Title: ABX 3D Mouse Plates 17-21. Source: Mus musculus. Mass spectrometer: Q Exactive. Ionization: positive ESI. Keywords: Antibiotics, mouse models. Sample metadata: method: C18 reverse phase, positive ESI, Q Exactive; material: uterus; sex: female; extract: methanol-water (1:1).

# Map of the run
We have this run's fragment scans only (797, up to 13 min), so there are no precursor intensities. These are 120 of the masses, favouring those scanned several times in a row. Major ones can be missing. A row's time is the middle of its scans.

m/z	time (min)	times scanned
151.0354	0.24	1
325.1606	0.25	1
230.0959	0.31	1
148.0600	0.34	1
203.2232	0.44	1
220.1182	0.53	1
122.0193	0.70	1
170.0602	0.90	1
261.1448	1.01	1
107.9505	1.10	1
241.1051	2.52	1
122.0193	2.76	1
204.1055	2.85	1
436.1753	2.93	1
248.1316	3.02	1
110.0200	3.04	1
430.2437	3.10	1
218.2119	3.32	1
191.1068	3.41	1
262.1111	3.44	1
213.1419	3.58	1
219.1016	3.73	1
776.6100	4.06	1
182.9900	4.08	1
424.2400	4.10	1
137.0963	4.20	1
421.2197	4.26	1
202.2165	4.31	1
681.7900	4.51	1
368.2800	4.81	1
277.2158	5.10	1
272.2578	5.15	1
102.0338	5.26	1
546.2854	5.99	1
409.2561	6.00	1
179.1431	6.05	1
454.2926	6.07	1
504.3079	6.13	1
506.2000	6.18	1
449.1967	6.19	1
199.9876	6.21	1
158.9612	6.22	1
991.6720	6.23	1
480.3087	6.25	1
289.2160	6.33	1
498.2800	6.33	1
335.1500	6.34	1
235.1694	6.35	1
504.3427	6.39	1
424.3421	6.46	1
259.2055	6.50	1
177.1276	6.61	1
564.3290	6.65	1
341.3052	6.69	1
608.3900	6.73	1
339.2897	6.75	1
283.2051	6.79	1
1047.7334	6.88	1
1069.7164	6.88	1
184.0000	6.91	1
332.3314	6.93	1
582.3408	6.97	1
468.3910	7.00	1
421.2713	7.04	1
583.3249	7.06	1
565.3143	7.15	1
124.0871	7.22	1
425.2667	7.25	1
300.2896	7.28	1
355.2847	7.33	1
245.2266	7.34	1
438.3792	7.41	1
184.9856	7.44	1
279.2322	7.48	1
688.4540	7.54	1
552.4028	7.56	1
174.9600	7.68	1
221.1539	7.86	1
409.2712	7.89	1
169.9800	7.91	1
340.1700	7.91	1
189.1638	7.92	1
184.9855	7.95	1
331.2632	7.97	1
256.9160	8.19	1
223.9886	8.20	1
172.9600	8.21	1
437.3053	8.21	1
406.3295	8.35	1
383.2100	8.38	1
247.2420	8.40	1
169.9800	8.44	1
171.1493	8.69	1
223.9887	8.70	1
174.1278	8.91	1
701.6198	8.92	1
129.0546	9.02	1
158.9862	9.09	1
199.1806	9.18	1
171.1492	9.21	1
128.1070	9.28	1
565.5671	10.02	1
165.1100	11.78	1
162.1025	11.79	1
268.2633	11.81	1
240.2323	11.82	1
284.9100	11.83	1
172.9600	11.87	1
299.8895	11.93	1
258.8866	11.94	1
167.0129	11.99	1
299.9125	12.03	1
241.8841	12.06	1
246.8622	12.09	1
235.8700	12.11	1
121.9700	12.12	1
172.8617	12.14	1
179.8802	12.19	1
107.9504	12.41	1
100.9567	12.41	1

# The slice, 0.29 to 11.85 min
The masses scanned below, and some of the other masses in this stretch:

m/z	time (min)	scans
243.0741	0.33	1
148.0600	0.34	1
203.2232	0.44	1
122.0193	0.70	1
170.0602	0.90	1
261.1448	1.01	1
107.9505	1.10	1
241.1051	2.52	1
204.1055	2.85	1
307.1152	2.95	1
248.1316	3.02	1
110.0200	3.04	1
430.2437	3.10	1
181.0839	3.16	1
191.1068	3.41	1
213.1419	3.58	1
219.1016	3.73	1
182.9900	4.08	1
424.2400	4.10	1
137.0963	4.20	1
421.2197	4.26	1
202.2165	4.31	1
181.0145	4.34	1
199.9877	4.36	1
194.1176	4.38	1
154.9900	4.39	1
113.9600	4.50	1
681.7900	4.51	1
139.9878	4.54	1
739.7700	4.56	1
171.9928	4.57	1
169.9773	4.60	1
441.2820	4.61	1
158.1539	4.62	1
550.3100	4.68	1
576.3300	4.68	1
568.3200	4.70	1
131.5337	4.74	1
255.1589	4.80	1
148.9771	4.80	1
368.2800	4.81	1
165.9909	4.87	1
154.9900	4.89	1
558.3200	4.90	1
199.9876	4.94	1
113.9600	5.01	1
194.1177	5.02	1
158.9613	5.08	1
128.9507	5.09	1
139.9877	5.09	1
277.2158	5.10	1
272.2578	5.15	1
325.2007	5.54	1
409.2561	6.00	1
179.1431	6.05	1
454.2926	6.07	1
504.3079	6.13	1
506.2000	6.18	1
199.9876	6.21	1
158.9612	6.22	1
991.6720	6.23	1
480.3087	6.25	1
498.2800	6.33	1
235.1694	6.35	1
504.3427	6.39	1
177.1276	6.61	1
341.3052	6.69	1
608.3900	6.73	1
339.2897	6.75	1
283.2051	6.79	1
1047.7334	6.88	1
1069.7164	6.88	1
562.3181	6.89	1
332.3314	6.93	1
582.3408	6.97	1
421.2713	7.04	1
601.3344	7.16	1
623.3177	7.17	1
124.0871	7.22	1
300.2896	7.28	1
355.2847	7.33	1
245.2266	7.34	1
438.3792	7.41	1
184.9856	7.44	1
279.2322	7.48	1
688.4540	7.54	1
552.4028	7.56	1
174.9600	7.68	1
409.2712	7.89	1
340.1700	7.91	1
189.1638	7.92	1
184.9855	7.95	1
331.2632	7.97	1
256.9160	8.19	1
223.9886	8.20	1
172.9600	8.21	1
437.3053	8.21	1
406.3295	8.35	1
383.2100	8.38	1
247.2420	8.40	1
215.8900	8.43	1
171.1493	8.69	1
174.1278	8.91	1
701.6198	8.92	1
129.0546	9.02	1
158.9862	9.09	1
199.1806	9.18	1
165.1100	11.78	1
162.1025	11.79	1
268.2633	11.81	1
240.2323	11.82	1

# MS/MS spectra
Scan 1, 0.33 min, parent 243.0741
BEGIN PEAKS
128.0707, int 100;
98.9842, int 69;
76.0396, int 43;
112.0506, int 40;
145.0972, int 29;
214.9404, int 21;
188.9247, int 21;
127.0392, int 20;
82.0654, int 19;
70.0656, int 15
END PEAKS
Tentatively Oxindolylalanine, NC(CC1C(=O)Nc2ccccc21)C(=O)O (C11H12N2O3, [M+Na]+). Another ion of the same compound would help confirm this. Estimated probability 0.58.
Peak formulas, by exact mass:
  70.0656 = C4H8N+
  76.0396 = C2H6NO2+
  82.0654 = C5H8N+
  127.0392 = C6H7O3+
  128.0707 = C6H10NO2+

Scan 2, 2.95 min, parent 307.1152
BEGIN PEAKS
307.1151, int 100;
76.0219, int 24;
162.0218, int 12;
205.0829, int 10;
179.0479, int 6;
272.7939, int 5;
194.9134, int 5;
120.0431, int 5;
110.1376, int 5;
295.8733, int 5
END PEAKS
Ion formula probably C14H20NaO6+. Another ion of the same compound would help confirm this.

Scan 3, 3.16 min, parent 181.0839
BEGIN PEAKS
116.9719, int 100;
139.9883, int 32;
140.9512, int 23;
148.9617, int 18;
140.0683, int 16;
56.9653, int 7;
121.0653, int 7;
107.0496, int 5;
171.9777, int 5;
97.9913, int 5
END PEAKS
Low-mass fragments fit 107.0496 C7H7O+.

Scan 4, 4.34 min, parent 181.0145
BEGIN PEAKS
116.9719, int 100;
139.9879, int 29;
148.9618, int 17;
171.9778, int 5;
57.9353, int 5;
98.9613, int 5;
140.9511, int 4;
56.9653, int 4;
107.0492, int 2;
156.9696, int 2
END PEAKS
Likely inorganic or metal-containing ion. Estimated probability 0.80.

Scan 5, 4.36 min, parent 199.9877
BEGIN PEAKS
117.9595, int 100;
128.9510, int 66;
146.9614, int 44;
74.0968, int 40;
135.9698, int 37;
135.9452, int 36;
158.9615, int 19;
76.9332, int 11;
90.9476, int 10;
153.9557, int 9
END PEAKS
Likely inorganic or metal-containing ion. Estimated probability 0.80.

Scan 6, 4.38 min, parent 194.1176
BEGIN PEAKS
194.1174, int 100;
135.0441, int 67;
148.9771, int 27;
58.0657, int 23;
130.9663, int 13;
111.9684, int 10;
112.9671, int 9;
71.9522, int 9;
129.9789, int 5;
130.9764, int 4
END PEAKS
Tentatively (4-carboxyphenyl)methyl-trimethylazanium, C[N+](C)(C)Cc1ccc(C(=O)O)cc1 (C11H16NO2, [M]+). Estimated probability 0.53.
Peak formulas, by exact mass:
  58.0657 = C3H8N+
  135.0441 = C8H7O2+ (loss of C3H9N)
  194.1174 = C11H16NO2+ precursor
Candidates for C11H16NO2 [M]+, with the chance of each:
  (4-carboxyphenyl)methyl-trimethylazanium, C[N+](C)(C)Cc1ccc(C(=O)O)cc1: 53%
  not listed: 47%

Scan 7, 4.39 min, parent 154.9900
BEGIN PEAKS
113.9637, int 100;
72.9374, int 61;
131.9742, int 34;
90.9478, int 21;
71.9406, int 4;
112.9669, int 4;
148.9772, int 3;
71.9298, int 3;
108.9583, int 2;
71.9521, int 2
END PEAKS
Likely inorganic or metal-containing ion. Estimated probability 0.80.

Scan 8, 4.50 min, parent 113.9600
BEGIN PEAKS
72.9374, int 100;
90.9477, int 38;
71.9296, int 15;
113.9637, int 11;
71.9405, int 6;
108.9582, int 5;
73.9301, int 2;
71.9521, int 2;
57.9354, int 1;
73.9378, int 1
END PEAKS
Likely inorganic or metal-containing ion. Estimated probability 0.80.

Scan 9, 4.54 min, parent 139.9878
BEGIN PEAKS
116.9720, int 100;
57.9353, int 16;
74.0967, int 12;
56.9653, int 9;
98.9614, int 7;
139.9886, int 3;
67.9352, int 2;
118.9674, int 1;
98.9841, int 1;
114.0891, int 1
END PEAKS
Likely inorganic or metal-containing ion. Estimated probability 0.80.

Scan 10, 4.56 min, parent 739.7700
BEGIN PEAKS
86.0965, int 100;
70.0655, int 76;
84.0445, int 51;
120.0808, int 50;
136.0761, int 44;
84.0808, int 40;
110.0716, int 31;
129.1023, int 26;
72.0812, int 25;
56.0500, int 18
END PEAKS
Low-mass fragments fit 136.0761 C8H10NO+, 129.1023 C6H13N2O+, 120.0808 C8H10N+, 110.0716 C5H8N3+, 86.0965 C5H12N+, 84.0808 C5H10N+, 84.0445 C4H6NO+, 72.0812 C4H10N+, 70.0655 C4H8N+, 56.0500 C3H6N+. Commonly read as 136.0761 (tyrosine immonium), 120.0808 (phenylalanine immonium), 110.0716 (histidine immonium), though other structures fit.

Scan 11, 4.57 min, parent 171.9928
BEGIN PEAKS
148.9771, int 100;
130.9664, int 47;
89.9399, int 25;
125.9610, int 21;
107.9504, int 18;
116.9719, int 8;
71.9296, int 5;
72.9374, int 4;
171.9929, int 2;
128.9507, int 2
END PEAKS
Likely inorganic or metal-containing ion. Estimated probability 0.80.

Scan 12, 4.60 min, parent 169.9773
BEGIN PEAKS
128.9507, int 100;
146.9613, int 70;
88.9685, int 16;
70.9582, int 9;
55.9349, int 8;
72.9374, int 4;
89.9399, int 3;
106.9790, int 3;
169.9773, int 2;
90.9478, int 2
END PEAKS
Likely inorganic or metal-containing ion. Estimated probability 0.80.

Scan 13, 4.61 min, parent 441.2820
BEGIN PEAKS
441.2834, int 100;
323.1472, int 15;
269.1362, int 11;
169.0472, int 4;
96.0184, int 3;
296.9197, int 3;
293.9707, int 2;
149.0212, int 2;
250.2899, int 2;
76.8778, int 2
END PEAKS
Not annotated.

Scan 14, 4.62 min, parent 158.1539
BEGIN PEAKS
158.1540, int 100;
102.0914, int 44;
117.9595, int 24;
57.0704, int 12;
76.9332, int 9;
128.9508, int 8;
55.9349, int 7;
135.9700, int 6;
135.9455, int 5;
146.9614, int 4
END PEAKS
Likely formula C9H19NO ([M+H]+, ion C9H20NO+).

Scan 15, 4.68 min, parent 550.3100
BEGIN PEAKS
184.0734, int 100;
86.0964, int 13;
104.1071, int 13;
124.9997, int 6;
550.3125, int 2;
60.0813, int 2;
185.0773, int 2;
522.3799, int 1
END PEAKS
Low-mass fragments fit 104.1071 C5H14NO+, 86.0964 C5H12N+.

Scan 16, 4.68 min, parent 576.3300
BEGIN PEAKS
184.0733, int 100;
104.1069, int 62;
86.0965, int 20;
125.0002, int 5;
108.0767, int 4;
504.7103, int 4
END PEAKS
Likely formula C28H50NO9P ([M+H]+, ion C28H51NO9P+). Estimated probability 0.97. Likely class: Glycerophospholipids.
Peak formulas, by exact mass:
  86.0965 = C5H12N+
  104.1069 = C5H14NO+
  125.0002 = C2H6O4P+
  184.0733 = C5H15NO4P+

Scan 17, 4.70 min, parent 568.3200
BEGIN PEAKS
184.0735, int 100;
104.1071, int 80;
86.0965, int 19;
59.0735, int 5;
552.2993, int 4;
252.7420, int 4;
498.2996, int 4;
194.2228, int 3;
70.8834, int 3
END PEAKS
Low-mass fragments fit 104.1071 C5H14NO+, 86.0965 C5H12N+. Commonly read as 104.1071 (choline), though other structures fit.

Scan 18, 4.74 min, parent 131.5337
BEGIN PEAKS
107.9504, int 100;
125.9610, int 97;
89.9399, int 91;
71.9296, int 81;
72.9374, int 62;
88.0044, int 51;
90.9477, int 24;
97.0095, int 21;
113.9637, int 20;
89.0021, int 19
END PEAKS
Likely inorganic or metal-containing ion. Estimated probability 0.80.

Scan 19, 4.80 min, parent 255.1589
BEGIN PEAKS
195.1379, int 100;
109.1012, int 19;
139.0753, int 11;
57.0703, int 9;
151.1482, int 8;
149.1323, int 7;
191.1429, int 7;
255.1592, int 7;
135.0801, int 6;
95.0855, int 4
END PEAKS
Likely formula C14H22O4 ([M+H]+, ion C14H23O4+). Estimated probability 0.90.
Peak formulas, by exact mass:
  57.0703 = C4H9+
  109.1012 = C8H13+
  135.0801 = C9H11O+
  139.0753 = C8H11O2+
  149.1323 = C11H17+
  151.1482 = C11H19+
  191.1429 = C13H19O+ (loss of CH2O2 + H2O)
  195.1379 = C12H19O2+ (loss of C2H4O2)
  255.1592 = C14H23O4+ precursor

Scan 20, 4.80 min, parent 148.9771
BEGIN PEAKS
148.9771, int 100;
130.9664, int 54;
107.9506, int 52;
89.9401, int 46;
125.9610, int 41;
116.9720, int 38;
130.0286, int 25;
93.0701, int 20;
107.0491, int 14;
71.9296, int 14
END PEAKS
Likely inorganic or metal-containing ion. Estimated probability 0.80.

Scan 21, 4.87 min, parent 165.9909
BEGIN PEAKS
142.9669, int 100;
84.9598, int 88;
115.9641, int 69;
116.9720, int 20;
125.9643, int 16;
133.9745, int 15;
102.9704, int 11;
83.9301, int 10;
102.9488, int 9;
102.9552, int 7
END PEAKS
Likely inorganic or metal-containing ion. Estimated probability 0.80.

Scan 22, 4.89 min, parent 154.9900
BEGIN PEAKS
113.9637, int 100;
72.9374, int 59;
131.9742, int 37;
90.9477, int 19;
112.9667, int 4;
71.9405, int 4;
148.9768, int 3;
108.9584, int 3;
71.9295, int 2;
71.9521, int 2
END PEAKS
Likely inorganic or metal-containing ion. Estimated probability 0.80.

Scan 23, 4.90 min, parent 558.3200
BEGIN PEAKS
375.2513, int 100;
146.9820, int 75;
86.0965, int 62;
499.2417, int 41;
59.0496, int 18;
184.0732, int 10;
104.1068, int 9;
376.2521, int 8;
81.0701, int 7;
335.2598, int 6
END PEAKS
Ion formula probably C28H49NO8P+. A better scan would help confirm this.

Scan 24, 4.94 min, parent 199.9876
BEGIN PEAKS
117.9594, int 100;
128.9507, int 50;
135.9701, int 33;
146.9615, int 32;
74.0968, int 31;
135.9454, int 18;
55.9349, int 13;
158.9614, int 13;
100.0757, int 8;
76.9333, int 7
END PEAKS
Likely inorganic or metal-containing ion. Estimated probability 0.80.

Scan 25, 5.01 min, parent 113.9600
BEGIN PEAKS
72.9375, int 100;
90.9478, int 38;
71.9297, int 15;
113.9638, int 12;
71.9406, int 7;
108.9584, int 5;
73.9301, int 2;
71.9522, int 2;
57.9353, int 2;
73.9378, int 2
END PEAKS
Likely inorganic or metal-containing ion. Estimated probability 0.80.

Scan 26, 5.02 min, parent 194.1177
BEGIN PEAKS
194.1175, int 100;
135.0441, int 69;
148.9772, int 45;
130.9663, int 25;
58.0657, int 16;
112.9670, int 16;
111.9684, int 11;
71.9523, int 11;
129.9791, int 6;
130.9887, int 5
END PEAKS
Tentatively (4-carboxyphenyl)methyl-trimethylazanium, C[N+](C)(C)Cc1ccc(C(=O)O)cc1 (C11H16NO2, [M]+).

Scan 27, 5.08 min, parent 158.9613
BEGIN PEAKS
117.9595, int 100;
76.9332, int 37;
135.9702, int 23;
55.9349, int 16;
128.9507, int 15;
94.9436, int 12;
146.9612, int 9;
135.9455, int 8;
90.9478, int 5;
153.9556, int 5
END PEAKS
Likely salt cluster ion. Estimated probability 0.80.

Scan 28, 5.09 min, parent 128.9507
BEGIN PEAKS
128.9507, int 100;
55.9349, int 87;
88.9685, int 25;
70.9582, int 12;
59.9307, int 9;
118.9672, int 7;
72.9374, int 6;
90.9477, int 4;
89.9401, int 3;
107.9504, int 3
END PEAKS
Likely inorganic or metal-containing ion. Estimated probability 0.80.

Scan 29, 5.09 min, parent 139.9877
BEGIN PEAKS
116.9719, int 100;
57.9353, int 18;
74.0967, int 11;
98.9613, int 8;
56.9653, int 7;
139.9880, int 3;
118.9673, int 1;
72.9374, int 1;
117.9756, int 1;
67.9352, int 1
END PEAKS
Likely inorganic or metal-containing ion. Estimated probability 0.80.

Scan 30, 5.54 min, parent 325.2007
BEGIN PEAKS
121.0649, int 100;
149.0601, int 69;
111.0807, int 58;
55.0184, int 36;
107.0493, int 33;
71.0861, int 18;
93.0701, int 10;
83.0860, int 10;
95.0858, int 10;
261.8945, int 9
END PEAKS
Ion formula probably C18H29O5+. Another ion of the same compound would help confirm this. Estimated probability 0.62.
Peak formulas, by exact mass:
  55.0184 = C3H3O+
  71.0861 = C5H11+
  83.0860 = C6H11+
  93.0701 = C7H9+
  95.0858 = C7H11+
  107.0493 = C7H7O+
  111.0807 = C7H11O+
  121.0649 = C8H9O+
  149.0601 = C9H9O2+

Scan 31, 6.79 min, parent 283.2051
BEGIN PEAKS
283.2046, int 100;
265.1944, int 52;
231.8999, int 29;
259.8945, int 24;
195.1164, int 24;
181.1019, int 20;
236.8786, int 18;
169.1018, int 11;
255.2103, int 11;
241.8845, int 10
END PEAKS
Ion formula probably C20H27O+. A better scan would help confirm this. Estimated probability 0.83.
Peak formulas, by exact mass:
  169.1018 = C13H13+
  181.1019 = C14H13+
  195.1164 = C15H15+ (loss of C5H12O)
  255.2103 = C19H27+ (loss of CO)
  265.1944 = C20H25+ (loss of H2O)
  283.2046 = C20H27O+ precursor

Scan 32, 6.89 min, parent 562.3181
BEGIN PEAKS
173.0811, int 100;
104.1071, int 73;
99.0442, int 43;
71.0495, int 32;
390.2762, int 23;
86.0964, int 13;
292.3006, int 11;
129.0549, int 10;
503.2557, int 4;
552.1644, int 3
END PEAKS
Formula candidates: C34H44NO6+ 0.15. Low-mass fragments fit 173.0811 C8H13O4+, 129.0549 C6H9O3+, 104.1071 C5H14NO+, 99.0442 C5H7O2+, 86.0964 C5H12N+, 71.0495 C4H7O+. Commonly read as 104.1071 (choline), though other structures fit.

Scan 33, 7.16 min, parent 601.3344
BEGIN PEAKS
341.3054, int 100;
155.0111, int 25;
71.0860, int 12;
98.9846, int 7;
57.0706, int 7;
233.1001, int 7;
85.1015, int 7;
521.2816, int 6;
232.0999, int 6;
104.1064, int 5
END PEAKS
Tentatively the lipid LPI 18:0 (C27H53O12P, [M+H]+). Estimated probability 0.69.
Peak formulas, by exact mass:
  57.0706 = C4H9+
  71.0860 = C5H11+
  85.1015 = C6H13+
  98.9846 = H4O4P+
  155.0111 = C3H8O5P+
  341.3054 = C21H41O3+

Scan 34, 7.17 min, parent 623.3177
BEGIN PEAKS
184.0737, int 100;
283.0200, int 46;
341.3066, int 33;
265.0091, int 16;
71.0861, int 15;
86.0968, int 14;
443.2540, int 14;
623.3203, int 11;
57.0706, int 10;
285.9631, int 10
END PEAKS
Comes out with scan 33, and the two masses fit one molecule, C27H53O12P, as [M+H]+ there and [M+Na]+ here. Going by this scan only: Losses from the precursor: C6H12O6 to 443.2540. Low-mass fragments fit 86.0968 C5H12N+, 71.0861 C5H11+.

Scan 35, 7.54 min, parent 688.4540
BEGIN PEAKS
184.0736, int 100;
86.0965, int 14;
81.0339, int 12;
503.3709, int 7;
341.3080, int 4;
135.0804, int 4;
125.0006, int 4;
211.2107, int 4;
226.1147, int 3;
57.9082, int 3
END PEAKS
Tentatively the lipid PC 28:3;O (C36H66NO9P, [M+H]+). Another ion of the same compound would help confirm this. Estimated probability 0.60.
Peak formulas, by exact mass:
  81.0339 = C5H5O+
  86.0965 = C5H12N+
  184.0736 = C5H15NO4P+

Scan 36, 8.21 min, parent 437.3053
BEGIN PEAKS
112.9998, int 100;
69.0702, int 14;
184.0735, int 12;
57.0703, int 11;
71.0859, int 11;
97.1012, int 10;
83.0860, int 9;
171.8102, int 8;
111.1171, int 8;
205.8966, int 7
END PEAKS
Low-mass fragments fit 111.1171 C8H15+, 97.1012 C7H13+, 83.0860 C6H11+, 71.0859 C5H11+, 69.0702 C5H9+, 57.0703 C4H9+.

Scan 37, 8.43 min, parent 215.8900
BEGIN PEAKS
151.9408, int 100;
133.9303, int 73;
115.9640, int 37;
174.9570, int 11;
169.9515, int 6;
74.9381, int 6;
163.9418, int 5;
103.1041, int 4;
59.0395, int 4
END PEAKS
Likely inorganic or metal-containing ion. Estimated probability 0.80.

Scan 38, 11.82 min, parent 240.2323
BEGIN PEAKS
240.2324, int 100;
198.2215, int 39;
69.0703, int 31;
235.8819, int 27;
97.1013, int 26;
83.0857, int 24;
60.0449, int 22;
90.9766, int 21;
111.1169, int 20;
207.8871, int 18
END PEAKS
Ion formula probably C15H30NO+. Estimated probability 0.86.
Peak formulas, by exact mass:
  60.0449 = C2H6NO+
  69.0703 = C5H9+
  83.0857 = C6H11+
  97.1013 = C7H13+
  111.1169 = C8H15+
  198.2215 = C13H28N+ (loss of C2H2O)
  240.2324 = C15H30NO+ precursor
Candidates for C15H31NO2 [M+H-H2O]+, with the chance of each:
  Clavaminol N, CC(=O)NC(C)C(O)CCCCCCCC(C)C: 6%
  CCCCCCCCCCC(O)C(C)NC(C)=O (in silico): 6%
  N-(11-hydroxy-11-methyldodecyl)acetamide, CC(=O)NCCCCCCCCCCC(C)(C)O (in silico): 3%
  not listed: 85%

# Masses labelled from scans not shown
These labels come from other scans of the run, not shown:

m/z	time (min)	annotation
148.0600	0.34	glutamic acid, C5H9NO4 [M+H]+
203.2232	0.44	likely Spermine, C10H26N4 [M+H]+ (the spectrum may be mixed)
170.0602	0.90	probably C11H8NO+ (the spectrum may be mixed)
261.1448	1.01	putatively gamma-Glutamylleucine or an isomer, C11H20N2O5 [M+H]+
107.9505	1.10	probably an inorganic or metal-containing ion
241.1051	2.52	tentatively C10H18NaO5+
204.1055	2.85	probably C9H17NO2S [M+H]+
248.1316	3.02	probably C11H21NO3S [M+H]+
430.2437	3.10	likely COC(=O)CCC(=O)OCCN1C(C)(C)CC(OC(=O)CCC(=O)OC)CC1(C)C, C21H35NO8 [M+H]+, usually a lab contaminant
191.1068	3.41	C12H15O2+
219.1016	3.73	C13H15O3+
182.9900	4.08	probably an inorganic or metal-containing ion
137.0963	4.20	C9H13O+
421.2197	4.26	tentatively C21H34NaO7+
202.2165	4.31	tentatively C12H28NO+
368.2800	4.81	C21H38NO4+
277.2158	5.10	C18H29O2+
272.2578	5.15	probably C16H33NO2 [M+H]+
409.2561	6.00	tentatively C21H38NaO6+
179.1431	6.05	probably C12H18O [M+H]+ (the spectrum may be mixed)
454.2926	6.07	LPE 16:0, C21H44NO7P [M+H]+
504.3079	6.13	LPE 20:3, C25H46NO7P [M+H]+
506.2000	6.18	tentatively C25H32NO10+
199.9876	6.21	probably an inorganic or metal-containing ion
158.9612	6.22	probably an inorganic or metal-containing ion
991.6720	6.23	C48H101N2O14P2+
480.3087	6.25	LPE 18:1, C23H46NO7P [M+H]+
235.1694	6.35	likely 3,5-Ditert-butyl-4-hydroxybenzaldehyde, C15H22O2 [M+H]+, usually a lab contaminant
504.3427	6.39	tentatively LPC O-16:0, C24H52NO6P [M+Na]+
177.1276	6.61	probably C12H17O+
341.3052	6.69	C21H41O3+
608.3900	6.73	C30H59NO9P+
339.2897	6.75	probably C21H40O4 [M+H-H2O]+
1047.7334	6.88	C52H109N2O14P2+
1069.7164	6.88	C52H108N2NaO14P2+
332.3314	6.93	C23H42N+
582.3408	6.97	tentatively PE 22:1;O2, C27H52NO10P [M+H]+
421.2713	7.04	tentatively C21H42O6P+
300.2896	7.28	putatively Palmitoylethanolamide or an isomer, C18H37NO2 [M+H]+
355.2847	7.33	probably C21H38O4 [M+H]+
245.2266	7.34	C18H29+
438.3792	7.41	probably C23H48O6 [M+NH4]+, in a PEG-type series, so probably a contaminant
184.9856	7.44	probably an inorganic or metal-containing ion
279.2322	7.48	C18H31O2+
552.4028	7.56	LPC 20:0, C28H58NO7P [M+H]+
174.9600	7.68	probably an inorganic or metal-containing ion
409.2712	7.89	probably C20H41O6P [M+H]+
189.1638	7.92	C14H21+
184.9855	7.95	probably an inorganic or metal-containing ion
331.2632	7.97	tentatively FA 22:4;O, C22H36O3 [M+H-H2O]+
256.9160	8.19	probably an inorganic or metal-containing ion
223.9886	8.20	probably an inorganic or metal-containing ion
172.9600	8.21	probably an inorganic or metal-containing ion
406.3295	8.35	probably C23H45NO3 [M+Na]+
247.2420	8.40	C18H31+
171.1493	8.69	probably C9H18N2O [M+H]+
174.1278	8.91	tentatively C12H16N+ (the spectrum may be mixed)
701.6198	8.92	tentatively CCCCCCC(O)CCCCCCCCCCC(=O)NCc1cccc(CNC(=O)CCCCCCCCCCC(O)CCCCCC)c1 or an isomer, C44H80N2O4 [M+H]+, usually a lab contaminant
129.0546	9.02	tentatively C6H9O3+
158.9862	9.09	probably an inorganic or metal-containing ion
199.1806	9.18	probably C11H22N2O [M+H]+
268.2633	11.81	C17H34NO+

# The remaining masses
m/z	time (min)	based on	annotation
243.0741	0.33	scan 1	tentatively Oxindolylalanine, C11H12N2O3 [M+Na]+
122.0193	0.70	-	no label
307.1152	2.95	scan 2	tentatively C14H20NaO6+
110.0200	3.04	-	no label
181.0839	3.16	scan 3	no label
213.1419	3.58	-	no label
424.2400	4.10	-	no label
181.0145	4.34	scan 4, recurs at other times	probably an inorganic or metal-containing ion (perhaps background, or a peak's tail)
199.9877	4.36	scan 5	probably an inorganic or metal-containing ion
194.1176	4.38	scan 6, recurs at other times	tentatively (4-carboxyphenyl)methyl-trimethylazanium, C11H16NO2 [M]+, usually a lab contaminant (perhaps background, or a peak's tail)
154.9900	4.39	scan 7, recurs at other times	probably an inorganic or metal-containing ion (perhaps background, or a peak's tail)
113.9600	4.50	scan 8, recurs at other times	probably an inorganic or metal-containing ion (perhaps background, or a peak's tail)
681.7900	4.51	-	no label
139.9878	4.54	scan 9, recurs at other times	probably an inorganic or metal-containing ion (perhaps background, or a peak's tail)
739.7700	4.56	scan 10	no label
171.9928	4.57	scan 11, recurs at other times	probably an inorganic or metal-containing ion (perhaps background, or a peak's tail)
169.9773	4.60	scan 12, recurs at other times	probably an inorganic or metal-containing ion (perhaps background, or a peak's tail)
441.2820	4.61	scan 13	no label
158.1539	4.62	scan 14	probably C9H19NO [M+H]+
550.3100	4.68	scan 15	no label
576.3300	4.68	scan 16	probably C28H50NO9P [M+H]+
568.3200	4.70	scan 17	no label
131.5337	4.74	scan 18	probably an inorganic or metal-containing ion
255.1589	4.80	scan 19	probably C14H22O4 [M+H]+
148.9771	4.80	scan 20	probably an inorganic or metal-containing ion
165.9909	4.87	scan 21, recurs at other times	probably an inorganic or metal-containing ion (perhaps background, or a peak's tail)
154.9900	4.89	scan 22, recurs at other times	probably an inorganic or metal-containing ion (perhaps background, or a peak's tail)
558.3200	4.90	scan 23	tentatively C28H49NO8P+
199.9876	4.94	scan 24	probably an inorganic or metal-containing ion
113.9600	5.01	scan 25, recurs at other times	probably an inorganic or metal-containing ion (perhaps background, or a peak's tail)
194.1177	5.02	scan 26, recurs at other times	tentatively (4-carboxyphenyl)methyl-trimethylazanium, C11H16NO2 [M]+, usually a lab contaminant (perhaps background, or a peak's tail)
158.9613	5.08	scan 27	probably a salt cluster ion
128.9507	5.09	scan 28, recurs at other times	probably an inorganic or metal-containing ion (perhaps background, or a peak's tail)
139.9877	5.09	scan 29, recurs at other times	probably an inorganic or metal-containing ion (perhaps background, or a peak's tail)
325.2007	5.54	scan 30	tentatively C18H29O5+
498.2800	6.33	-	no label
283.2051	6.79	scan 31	tentatively C20H27O+
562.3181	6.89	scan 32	no label
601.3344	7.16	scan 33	tentatively LPI 18:0, C27H53O12P [M+H]+
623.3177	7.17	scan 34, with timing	probably [M+Na]+ of the molecule that gives 601.3344 (tentatively LPI 18:0)
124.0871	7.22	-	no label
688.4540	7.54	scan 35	tentatively PC 28:3;O, C36H66NO9P [M+H]+
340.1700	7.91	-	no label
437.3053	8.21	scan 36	no label
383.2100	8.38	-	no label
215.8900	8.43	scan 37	probably an inorganic or metal-containing ion
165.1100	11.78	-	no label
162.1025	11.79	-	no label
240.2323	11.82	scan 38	tentatively C15H30NO+

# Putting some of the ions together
- At 7.16 min, 2 masses probably come from one molecule, tentatively LPI 18:0 (C27H53O12P): 601.3344 [M+H]+ and 623.3177 [M+Na]+.